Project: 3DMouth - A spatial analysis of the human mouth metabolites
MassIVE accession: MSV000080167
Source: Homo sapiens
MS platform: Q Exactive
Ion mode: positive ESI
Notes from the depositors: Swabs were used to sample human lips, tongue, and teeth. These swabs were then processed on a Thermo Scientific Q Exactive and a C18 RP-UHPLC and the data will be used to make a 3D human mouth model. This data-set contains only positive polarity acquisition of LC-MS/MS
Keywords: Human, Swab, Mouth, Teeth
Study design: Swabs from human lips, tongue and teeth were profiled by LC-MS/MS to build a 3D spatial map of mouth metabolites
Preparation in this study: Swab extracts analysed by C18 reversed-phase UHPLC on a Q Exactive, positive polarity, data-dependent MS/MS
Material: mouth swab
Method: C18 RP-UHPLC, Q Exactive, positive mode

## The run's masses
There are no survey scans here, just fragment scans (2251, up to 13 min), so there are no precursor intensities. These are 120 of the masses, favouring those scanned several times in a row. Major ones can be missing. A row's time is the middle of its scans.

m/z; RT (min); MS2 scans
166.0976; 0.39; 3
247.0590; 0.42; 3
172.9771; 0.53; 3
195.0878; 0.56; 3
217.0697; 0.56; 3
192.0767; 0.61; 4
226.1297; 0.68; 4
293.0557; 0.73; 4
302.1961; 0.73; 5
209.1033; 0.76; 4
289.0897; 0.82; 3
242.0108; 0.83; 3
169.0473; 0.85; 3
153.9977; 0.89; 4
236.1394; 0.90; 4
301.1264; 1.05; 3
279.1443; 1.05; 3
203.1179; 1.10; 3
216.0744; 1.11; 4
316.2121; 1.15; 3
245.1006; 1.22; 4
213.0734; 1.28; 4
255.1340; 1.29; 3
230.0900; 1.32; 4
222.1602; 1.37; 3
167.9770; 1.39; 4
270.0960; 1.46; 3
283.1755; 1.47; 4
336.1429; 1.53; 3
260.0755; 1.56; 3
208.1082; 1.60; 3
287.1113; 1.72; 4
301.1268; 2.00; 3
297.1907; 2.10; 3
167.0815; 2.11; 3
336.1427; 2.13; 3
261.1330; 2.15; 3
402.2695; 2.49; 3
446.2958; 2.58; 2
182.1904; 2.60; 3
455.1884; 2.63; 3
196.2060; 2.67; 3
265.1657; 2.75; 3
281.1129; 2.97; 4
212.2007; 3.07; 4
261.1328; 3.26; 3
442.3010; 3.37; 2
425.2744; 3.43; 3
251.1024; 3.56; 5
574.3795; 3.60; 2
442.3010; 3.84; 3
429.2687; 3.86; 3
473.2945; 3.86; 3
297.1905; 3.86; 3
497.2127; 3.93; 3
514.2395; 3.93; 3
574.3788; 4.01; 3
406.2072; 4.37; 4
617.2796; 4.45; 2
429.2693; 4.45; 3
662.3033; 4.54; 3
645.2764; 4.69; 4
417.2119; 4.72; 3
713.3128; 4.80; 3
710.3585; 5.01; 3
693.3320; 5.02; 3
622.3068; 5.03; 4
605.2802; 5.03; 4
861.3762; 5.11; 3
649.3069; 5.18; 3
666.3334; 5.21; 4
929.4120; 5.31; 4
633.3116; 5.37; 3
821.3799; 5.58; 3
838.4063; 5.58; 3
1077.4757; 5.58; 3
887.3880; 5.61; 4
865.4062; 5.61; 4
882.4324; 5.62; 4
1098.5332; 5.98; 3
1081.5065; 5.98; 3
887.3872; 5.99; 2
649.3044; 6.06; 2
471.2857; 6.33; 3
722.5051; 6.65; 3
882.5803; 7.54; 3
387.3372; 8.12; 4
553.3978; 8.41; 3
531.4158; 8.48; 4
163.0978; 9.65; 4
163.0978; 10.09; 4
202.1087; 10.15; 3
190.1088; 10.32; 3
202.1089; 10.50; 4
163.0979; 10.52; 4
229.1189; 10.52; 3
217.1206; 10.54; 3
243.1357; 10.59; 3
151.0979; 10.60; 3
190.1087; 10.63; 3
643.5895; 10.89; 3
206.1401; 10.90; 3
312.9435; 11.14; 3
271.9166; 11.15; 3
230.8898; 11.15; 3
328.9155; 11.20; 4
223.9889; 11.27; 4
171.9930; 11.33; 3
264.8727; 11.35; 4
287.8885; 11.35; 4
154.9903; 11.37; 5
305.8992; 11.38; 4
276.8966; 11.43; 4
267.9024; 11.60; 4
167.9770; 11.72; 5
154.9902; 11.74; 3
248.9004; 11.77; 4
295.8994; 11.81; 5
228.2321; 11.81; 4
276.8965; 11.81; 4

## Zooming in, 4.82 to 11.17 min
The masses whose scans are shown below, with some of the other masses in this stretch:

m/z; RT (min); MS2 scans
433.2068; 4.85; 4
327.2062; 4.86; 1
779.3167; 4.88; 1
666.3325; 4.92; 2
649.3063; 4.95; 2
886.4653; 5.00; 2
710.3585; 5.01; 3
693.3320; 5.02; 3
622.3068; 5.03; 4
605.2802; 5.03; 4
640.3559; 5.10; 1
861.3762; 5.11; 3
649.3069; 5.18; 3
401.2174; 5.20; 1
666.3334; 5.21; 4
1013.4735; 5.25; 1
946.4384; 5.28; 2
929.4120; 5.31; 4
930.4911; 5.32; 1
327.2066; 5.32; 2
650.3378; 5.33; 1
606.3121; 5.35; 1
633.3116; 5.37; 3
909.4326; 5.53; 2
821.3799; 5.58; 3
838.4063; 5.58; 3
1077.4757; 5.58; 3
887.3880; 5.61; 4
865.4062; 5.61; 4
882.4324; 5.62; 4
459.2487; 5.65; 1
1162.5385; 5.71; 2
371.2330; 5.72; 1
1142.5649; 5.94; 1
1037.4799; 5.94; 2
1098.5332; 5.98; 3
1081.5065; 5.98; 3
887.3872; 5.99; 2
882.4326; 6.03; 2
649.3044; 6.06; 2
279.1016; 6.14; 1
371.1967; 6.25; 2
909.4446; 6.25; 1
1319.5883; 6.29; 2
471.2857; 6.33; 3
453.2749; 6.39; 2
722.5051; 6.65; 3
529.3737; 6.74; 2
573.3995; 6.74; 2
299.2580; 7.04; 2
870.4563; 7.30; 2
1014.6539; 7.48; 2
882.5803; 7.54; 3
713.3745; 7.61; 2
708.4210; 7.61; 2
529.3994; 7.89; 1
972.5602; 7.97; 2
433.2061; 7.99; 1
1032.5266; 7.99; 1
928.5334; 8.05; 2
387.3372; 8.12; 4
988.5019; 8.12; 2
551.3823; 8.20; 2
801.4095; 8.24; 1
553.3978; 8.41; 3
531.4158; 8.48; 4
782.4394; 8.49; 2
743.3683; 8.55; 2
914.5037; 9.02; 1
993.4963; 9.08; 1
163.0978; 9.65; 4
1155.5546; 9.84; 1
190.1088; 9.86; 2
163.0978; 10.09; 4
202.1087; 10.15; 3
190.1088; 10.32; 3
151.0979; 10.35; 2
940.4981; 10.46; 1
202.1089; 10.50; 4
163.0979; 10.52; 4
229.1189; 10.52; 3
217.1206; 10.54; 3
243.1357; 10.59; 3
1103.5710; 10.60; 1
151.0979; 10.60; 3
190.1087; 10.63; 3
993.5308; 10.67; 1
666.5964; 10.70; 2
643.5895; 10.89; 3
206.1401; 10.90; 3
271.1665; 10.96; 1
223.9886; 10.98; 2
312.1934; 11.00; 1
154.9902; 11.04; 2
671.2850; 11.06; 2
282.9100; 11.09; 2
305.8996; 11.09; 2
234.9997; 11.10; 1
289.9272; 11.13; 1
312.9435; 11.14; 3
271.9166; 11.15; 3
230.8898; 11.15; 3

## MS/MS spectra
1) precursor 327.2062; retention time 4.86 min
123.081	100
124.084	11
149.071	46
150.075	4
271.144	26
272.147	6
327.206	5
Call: Likely formula C20H26N2O2 ([M+H]+, ion C20H27N2O2+). Confidence 0.97. Likely class: Benzene and substituted derivatives.
Fragment ions:
327.206 = C20H27N2O2+ (precursor)
271.144 = C16H19N2O2+ loss of C4H8
149.071 = C8H9N2O+
123.081 = C8H11O+

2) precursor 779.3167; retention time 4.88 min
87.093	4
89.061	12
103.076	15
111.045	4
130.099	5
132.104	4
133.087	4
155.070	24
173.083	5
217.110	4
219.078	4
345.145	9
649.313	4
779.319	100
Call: Small ions: 173.083 C9H9N4+, 103.076 C5H11O2+.

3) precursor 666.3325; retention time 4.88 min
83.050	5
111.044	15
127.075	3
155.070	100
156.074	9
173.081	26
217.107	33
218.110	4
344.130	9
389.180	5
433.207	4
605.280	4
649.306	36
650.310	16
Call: Likely formula C30H48O15 ([M+NH4]+, ion C30H52NO15+). Confidence 0.96. Likely class: Carboxylic acids and derivatives.
Chance of each structure for C30H48O15 [M+NH4]+:
O=C1CCCCC(=O)OCCOCCOC(=O)CCCCC(=O)OCCOCCOC(=O)CCCCC(=O)OCCOCCO1 (in silico) (0.21)
other (0.79)
Fragment ions:
649.306 = C30H49O15+ loss of NH3
605.280 = C28H45O14+ loss of C2H7NO
389.180 = C18H29O9+
344.130 = C22H18NO3+
217.107 = C10H17O5+
173.081 = C8H13O4+
111.044 = C6H7O2+
83.050 = C5H7O+

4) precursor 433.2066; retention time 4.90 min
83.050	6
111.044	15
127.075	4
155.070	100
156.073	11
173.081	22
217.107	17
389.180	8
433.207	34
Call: The ion is C20H33O10+. Confidence 0.94. Likely class: Carboxylic acids and derivatives.
Fragment ions:
433.207 = C20H33O10+ (precursor)
389.180 = C18H29O9+ loss of C2H4O
217.107 = C10H17O5+
173.081 = C8H13O4+
127.075 = C7H11O2+
111.044 = C6H7O2+
83.050 = C5H7O+

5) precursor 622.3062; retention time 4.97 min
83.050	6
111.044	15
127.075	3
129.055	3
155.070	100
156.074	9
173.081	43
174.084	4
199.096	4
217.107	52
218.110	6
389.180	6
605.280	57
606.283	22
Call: Likely formula C28H44O14 ([M+NH4]+, ion C28H48NO14+). Confidence 0.98. Likely class: Carboxylic acids and derivatives.
Fragment ions:
605.280 = C28H45O14+ loss of NH3
389.180 = C18H29O9+
217.107 = C10H17O5+
173.081 = C8H13O4+
111.044 = C6H7O2+
83.050 = C5H7O+

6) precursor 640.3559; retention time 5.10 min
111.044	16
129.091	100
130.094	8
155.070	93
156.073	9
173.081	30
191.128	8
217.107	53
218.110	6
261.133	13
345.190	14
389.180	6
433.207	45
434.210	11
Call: Likely formula C29H50O14 ([M+NH4]+, ion C29H54NO14+). Confidence 0.90.
Fragment ions:
433.207 = C20H33O10+
345.190 = C17H29O7+
261.133 = C12H21O6+
217.107 = C10H17O5+
191.128 = C9H19O4+
173.081 = C8H13O4+
129.091 = C7H13O2+
111.044 = C6H7O2+

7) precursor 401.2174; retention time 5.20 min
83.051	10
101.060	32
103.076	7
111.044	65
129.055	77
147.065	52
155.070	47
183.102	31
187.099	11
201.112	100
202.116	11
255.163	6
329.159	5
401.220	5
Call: The ion is C20H33O8+. Confidence 0.96.
Fragment ions:
401.220 = C20H33O8+ (precursor)
329.159 = C16H25O7+ loss of C4H8O
201.112 = C10H17O4+
183.102 = C10H15O3+
147.065 = C6H11O4+
129.055 = C6H9O3+
111.044 = C6H7O2+
103.076 = C5H11O2+
101.060 = C5H9O2+

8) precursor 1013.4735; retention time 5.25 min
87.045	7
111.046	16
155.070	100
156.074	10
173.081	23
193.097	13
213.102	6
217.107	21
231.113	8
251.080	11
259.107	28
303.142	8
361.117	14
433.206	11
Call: Small ions: 87.045 C4H7O2+.

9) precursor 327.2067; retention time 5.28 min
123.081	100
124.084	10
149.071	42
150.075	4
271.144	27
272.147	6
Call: Likely formula C20H26N2O2 ([M+H]+, ion C20H27N2O2+). Confidence 0.97. Likely class: Benzene and substituted derivatives.
Fragment ions:
271.144 = C16H19N2O2+ loss of C4H8
149.071 = C8H9N2O+
123.081 = C8H11O+

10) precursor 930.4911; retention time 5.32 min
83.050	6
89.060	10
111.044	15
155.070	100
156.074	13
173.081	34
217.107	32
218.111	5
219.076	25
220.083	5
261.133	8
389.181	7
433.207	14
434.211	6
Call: Ion formula probably C42H76NO21+. Confidence 0.58.
Fragment ions:
433.207 = C20H33O10+
389.181 = C18H29O9+
261.133 = C12H21O6+
220.083 = C8H14NO6+
217.107 = C10H17O5+
173.081 = C8H13O4+
111.044 = C6H7O2+
89.060 = C4H9O2+
83.050 = C5H7O+

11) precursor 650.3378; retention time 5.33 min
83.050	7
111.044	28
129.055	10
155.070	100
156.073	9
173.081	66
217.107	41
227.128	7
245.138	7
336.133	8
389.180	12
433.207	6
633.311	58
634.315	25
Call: Likely formula C30H48O14 ([M+NH4]+, ion C30H52NO14+). Confidence 0.94. Likely class: Carboxylic acids and derivatives.
Fragment ions:
633.311 = C30H49O14+ loss of NH3
433.207 = C20H33O10+
227.128 = C12H19O4+
217.107 = C10H17O5+
173.081 = C8H13O4+
129.055 = C6H9O3+
111.044 = C6H7O2+
83.050 = C5H7O+

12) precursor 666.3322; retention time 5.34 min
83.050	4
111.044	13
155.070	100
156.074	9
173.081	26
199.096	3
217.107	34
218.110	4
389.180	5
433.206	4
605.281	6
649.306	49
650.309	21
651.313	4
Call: Likely formula C30H48O15 ([M+NH4]+, ion C30H52NO15+). Confidence 0.96.
Chance of each structure for C30H48O15 [M+NH4]+:
O=C1CCCCC(=O)OCCOCCOC(=O)CCCCC(=O)OCCOCCOC(=O)CCCCC(=O)OCCOCCO1 (in silico) (0.21)
other (0.79)
Fragment ions:
649.306 = C30H49O15+ loss of NH3
605.281 = C28H45O14+ loss of C2H7NO
389.180 = C18H29O9+
217.107 = C10H17O5+
173.081 = C8H13O4+
111.044 = C6H7O2+
83.050 = C5H7O+

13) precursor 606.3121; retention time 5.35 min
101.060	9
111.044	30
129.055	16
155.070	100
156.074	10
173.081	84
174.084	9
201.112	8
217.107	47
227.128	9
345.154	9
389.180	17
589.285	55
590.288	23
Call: Likely formula C28H44O13 ([M+NH4]+, ion C28H48NO13+). Confidence 0.98. Likely class: Carboxylic acids and derivatives.
Fragment ions:
589.285 = C28H45O13+ loss of NH3
389.180 = C18H29O9+
227.128 = C12H19O4+
217.107 = C10H17O5+
201.112 = C10H17O4+
173.081 = C8H13O4+
129.055 = C6H9O3+
111.044 = C6H7O2+
101.060 = C5H9O2+

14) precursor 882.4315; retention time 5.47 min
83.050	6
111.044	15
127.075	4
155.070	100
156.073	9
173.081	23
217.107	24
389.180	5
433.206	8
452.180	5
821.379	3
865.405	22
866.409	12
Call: Likely formula C40H64O20 ([M+NH4]+, ion C40H68NO20+). Confidence 0.92.
Fragment ions:
433.206 = C20H33O10+
217.107 = C10H17O5+
173.081 = C8H13O4+
127.075 = C7H11O2+
111.044 = C6H7O2+
83.050 = C5H7O+

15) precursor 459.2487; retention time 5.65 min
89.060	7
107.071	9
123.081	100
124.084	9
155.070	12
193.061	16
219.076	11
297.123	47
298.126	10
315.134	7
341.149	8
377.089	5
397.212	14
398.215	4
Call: Likely formula C25H34N2O6 ([M+H]+, ion C25H35N2O6+). Confidence 0.92.
Fragment ions:
397.212 = C23H29N2O4+ loss of C2H6O2
297.123 = C17H17N2O3+
219.076 = C11H11N2O3+
193.061 = C9H9N2O3+
123.081 = C8H11O+
107.071 = C4H11O3+

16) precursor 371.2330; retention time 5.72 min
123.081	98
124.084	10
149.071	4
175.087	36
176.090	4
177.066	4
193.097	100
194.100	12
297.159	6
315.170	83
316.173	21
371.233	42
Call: Likely formula C22H30N2O3 ([M+H]+, ion C22H31N2O3+). Confidence 0.90.
Fragment ions:
371.233 = C22H31N2O3+ (precursor)
297.159 = C18H21N2O2+ loss of C4H10O
193.097 = C10H13N2O2+
177.066 = C9H9N2O2+
175.087 = C10H11N2O+
123.081 = C8H11O+

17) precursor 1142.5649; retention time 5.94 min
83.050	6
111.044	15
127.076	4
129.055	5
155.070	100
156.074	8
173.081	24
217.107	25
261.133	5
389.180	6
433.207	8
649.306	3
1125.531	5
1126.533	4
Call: Small ions: 111.044 C6H7O2+, 83.050 C5H7O+.

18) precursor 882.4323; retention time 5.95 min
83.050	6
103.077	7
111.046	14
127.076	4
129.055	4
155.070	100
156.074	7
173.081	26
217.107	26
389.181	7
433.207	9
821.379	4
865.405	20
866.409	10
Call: Likely formula C40H64O20 ([M+NH4]+, ion C40H68NO20+). Confidence 0.92.
Fragment ions:
433.207 = C20H33O10+
389.181 = C18H29O9+
217.107 = C10H17O5+
173.081 = C8H13O4+
129.055 = C6H9O3+
127.076 = C7H11O2+
83.050 = C5H7O+

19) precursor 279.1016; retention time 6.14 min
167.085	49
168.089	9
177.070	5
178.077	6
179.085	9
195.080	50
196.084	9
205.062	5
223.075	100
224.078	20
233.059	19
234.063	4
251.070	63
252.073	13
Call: Likely formula C18H14O3 ([M+H]+, ion C18H15O3+). Confidence 0.97.
Chance of each structure for C18H14O3 [M+H]+:
2-ethoxy-3-phenylnaphthalene-1,4-dione, CCOC1=C(c2ccccc2)C(=O)c2ccccc2C1=O (0.34)
2-ethoxy-6-phenylnaphthalene-1,4-dione, CCOC1=CC(=O)c2cc(-c3ccccc3)ccc2C1=O (0.12)
2-(4-ethoxyphenyl)naphthalene-1,4-dione, CCOc1ccc(C2=CC(=O)c3ccccc3C2=O)cc1 (0.05)
2-ethoxy-5-phenylnaphthalene-1,4-dione, CCOC1=CC(=O)c2c(cccc2-c2ccccc2)C1=O (0.03)
other (0.46)
Fragment ions:
251.070 = C16H11O3+ loss of C2H4
233.059 = C16H9O2+ loss of C2H6O
223.075 = C15H11O2+ loss of C3H4O
195.080 = C14H11O+ loss of C4H4O2
179.085 = C14H11+
177.070 = C14H9+
167.085 = C13H11+

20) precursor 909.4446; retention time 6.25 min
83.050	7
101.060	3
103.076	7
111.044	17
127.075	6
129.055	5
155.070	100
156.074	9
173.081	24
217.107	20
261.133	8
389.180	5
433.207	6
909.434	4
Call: Small ions: 129.055 C6H9O3+, 127.075 C7H11O2+, 111.044 C6H7O2+, 103.076 C5H11O2+, 83.050 C5H7O+.

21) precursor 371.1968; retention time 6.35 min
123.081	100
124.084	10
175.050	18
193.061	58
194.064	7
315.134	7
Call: Likely formula C21H26N2O4 ([M+H]+, ion C21H27N2O4+). Confidence 0.92. Likely class: Benzene and substituted derivatives.
Fragment ions:
193.061 = C9H9N2O3+
175.050 = C9H7N2O2+
123.081 = C8H11O+

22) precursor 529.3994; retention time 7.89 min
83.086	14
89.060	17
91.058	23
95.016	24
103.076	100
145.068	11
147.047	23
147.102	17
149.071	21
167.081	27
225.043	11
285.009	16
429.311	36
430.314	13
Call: Ion formula probably C32H53N2O4+. The call may need more than this one scan. Confidence 0.58.
Fragment ions:
429.311 = C26H41N2O3+
167.081 = C8H11N2O2+
149.071 = C8H9N2O+
147.102 = C7H15O3+
103.076 = C5H11O2+
83.086 = C6H11+

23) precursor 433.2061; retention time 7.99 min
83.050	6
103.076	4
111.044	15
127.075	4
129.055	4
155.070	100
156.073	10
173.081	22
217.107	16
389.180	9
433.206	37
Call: Tentatively 1,4,7,14,17,20-hexaoxacyclohexacosane-8,13,21,26-tetrone, O=C1CCCCC(=O)OCCOCCOC(=O)CCCCC(=O)OCCOCCO1 (C20H32O10, [M+H]+). Confidence 0.67. Likely class: Carboxylic acids and derivatives.
Chance of each structure for C20H32O10 [M+H]+:
1,4,7,14,17,20-hexaoxacyclohexacosane-8,13,21,26-tetrone, O=C1CCCCC(=O)OCCOCCOC(=O)CCCCC(=O)OCCOCCO1 (0.67)
other (0.33)
Fragment ions:
433.206 = C20H33O10+ (precursor)
389.180 = C18H29O9+ loss of C2H4O
217.107 = C10H17O5+
173.081 = C8H13O4+
129.055 = C6H9O3+
127.075 = C7H11O2+
111.044 = C6H7O2+
83.050 = C5H7O+

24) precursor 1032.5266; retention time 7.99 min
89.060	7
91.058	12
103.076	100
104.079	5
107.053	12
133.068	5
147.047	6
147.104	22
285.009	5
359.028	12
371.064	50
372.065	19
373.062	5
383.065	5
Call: Small ions: 103.076 C5H11O2+, 89.060 C4H9O2+.

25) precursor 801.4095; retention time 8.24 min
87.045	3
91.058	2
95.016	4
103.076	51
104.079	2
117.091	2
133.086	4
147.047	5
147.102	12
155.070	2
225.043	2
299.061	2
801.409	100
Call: Small ions: 103.076 C5H11O2+, 87.045 C4H7O2+.

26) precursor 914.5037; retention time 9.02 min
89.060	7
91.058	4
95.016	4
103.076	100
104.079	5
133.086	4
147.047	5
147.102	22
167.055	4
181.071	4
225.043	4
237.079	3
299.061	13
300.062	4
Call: Small ions: 103.076 C5H11O2+, 89.060 C4H9O2+.

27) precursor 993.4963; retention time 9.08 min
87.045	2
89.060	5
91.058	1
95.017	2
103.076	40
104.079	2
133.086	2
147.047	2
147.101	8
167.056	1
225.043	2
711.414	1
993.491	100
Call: Small ions: 103.076 C5H11O2+, 89.060 C4H9O2+, 87.045 C4H7O2+.

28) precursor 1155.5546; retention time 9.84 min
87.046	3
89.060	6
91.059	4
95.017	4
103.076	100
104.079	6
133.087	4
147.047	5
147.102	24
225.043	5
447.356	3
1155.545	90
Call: Small ions: 103.076 C5H11O2+, 89.060 C4H9O2+.

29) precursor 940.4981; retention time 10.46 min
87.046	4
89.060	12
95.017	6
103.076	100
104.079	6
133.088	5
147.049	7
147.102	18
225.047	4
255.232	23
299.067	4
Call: Small ions: 103.076 C5H11O2+, 89.060 C4H9O2+.

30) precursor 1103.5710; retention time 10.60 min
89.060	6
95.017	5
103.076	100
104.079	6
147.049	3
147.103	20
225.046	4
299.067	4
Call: Small ions: 103.076 C5H11O2+, 89.060 C4H9O2+.

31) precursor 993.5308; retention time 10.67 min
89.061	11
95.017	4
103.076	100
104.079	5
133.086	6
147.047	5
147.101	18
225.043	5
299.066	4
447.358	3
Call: Small ions: 103.076 C5H11O2+.

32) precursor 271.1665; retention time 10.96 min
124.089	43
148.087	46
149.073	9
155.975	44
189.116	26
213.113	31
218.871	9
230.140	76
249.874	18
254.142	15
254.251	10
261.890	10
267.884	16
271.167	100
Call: Ion formula probably C14H19N6+. This ion alone may not settle the call.

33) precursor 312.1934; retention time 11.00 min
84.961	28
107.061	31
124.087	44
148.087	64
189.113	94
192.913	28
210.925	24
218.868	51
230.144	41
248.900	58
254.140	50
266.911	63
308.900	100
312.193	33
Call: Small ions: 148.087 C8H10N3+, 124.087 C6H10N3+, 107.061 C6H7N2+.

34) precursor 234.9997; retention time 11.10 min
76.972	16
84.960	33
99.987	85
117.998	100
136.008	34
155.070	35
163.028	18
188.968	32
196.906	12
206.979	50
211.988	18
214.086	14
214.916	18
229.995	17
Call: Reads as inorganic or metal-containing ion. Confidence 0.80.

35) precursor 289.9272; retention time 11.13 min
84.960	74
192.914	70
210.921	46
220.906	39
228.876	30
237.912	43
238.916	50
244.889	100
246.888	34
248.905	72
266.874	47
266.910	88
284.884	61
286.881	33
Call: Reads as inorganic or metal-containing ion. Confidence 0.80.

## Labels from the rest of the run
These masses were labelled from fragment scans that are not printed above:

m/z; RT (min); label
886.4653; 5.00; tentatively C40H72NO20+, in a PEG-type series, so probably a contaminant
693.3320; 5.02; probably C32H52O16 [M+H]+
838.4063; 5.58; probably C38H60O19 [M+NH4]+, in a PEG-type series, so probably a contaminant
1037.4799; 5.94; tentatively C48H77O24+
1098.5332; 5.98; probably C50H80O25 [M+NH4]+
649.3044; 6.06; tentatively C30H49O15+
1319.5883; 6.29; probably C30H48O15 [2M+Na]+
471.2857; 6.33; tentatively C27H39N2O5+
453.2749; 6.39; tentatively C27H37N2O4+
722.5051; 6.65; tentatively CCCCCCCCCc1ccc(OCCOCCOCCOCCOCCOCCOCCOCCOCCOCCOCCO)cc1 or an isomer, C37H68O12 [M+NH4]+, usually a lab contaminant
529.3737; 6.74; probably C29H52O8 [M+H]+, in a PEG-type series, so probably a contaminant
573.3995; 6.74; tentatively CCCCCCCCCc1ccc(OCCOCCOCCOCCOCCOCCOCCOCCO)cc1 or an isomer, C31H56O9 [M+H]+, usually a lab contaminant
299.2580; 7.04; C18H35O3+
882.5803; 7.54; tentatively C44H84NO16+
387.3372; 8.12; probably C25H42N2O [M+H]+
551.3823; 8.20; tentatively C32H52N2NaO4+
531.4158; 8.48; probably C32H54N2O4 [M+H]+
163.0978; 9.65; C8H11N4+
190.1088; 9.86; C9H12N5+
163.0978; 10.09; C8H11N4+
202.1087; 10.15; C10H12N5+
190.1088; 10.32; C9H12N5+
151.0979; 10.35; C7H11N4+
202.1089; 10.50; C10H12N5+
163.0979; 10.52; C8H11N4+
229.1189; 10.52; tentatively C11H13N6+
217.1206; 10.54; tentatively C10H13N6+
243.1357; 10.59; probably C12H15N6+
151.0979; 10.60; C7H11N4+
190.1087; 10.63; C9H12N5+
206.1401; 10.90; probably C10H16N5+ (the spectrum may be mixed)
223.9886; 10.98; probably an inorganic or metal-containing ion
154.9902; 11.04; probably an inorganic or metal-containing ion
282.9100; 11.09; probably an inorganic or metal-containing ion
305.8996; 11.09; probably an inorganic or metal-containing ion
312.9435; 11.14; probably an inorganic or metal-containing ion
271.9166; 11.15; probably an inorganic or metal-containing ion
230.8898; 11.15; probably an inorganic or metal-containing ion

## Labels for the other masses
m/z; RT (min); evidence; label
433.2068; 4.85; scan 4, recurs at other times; C20H33O10+ (perhaps background, or a peak's tail)
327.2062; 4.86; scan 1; probably C20H26N2O2 [M+H]+
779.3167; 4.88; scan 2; unknown
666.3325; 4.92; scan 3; probably C30H48O15 [M+NH4]+, in a PEG-type series, so probably a contaminant
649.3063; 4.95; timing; probably [M+H]+ of the molecule that gives 666.3325 (C30H48O15), in a PEG-type series, so probably a contaminant
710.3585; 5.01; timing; probably [M+NH4]+ of the molecule that gives 693.3320 (C32H52O16)
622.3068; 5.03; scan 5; probably C28H44O14 [M+NH4]+, in a PEG-type series, so probably a contaminant
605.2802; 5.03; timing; probably [M+H]+ of the molecule that gives 622.3068 (C28H44O14), in a PEG-type series, so probably a contaminant
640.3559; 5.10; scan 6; probably C29H50O14 [M+NH4]+
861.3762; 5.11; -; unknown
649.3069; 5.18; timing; probably [M+H]+ of the molecule that gives 666.3334 (C30H48O15), in a PEG-type series, so probably a contaminant
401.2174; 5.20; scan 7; C20H33O8+
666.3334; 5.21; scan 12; probably C30H48O15 [M+NH4]+, in a PEG-type series, so probably a contaminant
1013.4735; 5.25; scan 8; unknown
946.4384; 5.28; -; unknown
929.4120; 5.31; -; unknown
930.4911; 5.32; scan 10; tentatively C42H76NO21+, in a PEG-type series, so probably a contaminant
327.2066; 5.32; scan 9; probably C20H26N2O2 [M+H]+
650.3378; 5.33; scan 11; probably C30H48O14 [M+NH4]+
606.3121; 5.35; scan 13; probably C28H44O13 [M+NH4]+
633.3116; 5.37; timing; probably [M+H]+ of the molecule that gives 650.3378 (C30H48O14)
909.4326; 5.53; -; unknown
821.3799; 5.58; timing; probably [M+H]+ of the molecule that gives 838.4063 (C38H60O19), in a PEG-type series, so probably a contaminant
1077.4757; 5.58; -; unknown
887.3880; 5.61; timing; probably [M+Na]+ of the molecule that gives 882.4324 (C40H64O20), in a PEG-type series, so probably a contaminant
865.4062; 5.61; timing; probably [M+H]+ of the molecule that gives 882.4324 (C40H64O20), in a PEG-type series, so probably a contaminant
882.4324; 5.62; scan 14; probably C40H64O20 [M+NH4]+, in a PEG-type series, so probably a contaminant
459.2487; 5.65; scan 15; probably C25H34N2O6 [M+H]+
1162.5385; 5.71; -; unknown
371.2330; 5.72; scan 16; probably C22H30N2O3 [M+H]+
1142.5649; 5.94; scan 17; unknown
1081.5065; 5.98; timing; probably [M+H]+ of the molecule that gives 1098.5332 (C50H80O25)
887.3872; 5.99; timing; probably [M+Na]+ of the molecule that gives 882.4326 (C40H64O20)
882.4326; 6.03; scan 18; probably C40H64O20 [M+NH4]+
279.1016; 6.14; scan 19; probably C18H14O3 [M+H]+
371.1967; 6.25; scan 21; probably C21H26N2O4 [M+H]+
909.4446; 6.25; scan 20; unknown
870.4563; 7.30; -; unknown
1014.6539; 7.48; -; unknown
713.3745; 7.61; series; probably an ethoxylated polymer, one of a series 44.026 Da apart in neutral mass
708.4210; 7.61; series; probably an ethoxylated polymer, one of a series 44.026 Da apart in neutral mass
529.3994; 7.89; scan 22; tentatively C32H53N2O4+
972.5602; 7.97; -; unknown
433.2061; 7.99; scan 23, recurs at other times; tentatively 1,4,7,14,17,20-hexaoxacyclohexacosane-8,13,21,26-tetrone, C20H32O10 [M+H]+, usually a lab contaminant (perhaps background, or a peak's tail)
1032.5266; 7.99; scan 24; unknown
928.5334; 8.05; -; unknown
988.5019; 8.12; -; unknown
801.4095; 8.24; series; probably an ethoxylated polymer, one of a series 44.026 Da apart in neutral mass
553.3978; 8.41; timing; probably [M+Na]+ of the molecule that gives 531.4158 (C32H54N2O4)
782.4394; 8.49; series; probably an ethoxylated polymer, one of a series 44.026 Da apart in neutral mass
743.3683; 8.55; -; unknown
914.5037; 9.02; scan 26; unknown
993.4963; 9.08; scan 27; unknown
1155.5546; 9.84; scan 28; unknown
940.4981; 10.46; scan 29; unknown
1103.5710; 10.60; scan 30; unknown
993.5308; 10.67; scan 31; unknown
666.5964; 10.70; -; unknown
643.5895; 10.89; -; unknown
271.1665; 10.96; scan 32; tentatively C14H19N6+
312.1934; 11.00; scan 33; unknown
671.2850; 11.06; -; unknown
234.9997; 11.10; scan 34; probably an inorganic or metal-containing ion
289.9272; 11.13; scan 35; probably an inorganic or metal-containing ion

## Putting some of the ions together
- At 4.92 min, 2 masses probably come from one molecule, C30H48O15, in a PEG-type series, so probably a contaminant: 666.3325 [M+NH4]+ and 649.3063 [M+H]+.
- At 5.02 min, 2 masses probably come from one molecule, C32H52O16: 693.3320 [M+H]+ and 710.3585 [M+NH4]+.
- At 5.03 min, 2 masses probably come from one molecule, C28H44O14, in a PEG-type series, so probably a contaminant: 622.3068 [M+NH4]+ and 605.2802 [M+H]+.
- At 5.21 min, 2 masses probably come from one molecule, C30H48O15, in a PEG-type series, so probably a contaminant: 666.3334 [M+NH4]+ and 649.3069 [M+H]+.
- At 5.33 min, 2 masses probably come from one molecule, C30H48O14: 650.3378 [M+NH4]+ and 633.3116 [M+H]+.
- At 5.58 min, 2 masses probably come from one molecule, C38H60O19, in a PEG-type series, so probably a contaminant: 838.4063 [M+NH4]+ and 821.3799 [M+H]+.
- At 5.62 min, 3 masses probably come from one molecule, C40H64O20, in a PEG-type series, so probably a contaminant: 882.4324 [M+NH4]+, 865.4062 [M+H]+ and 887.3880 [M+Na]+.
- At 5.98 min, 2 masses probably come from one molecule, C50H80O25: 1098.5332 [M+NH4]+ and 1081.5065 [M+H]+.
- At 6.03 min, 2 masses probably come from one molecule, C40H64O20: 882.4326 [M+NH4]+ and 887.3872 [M+Na]+.
- At 8.48 min, 2 masses probably come from one molecule, C32H54N2O4: 531.4158 [M+H]+ and 553.3978 [M+Na]+.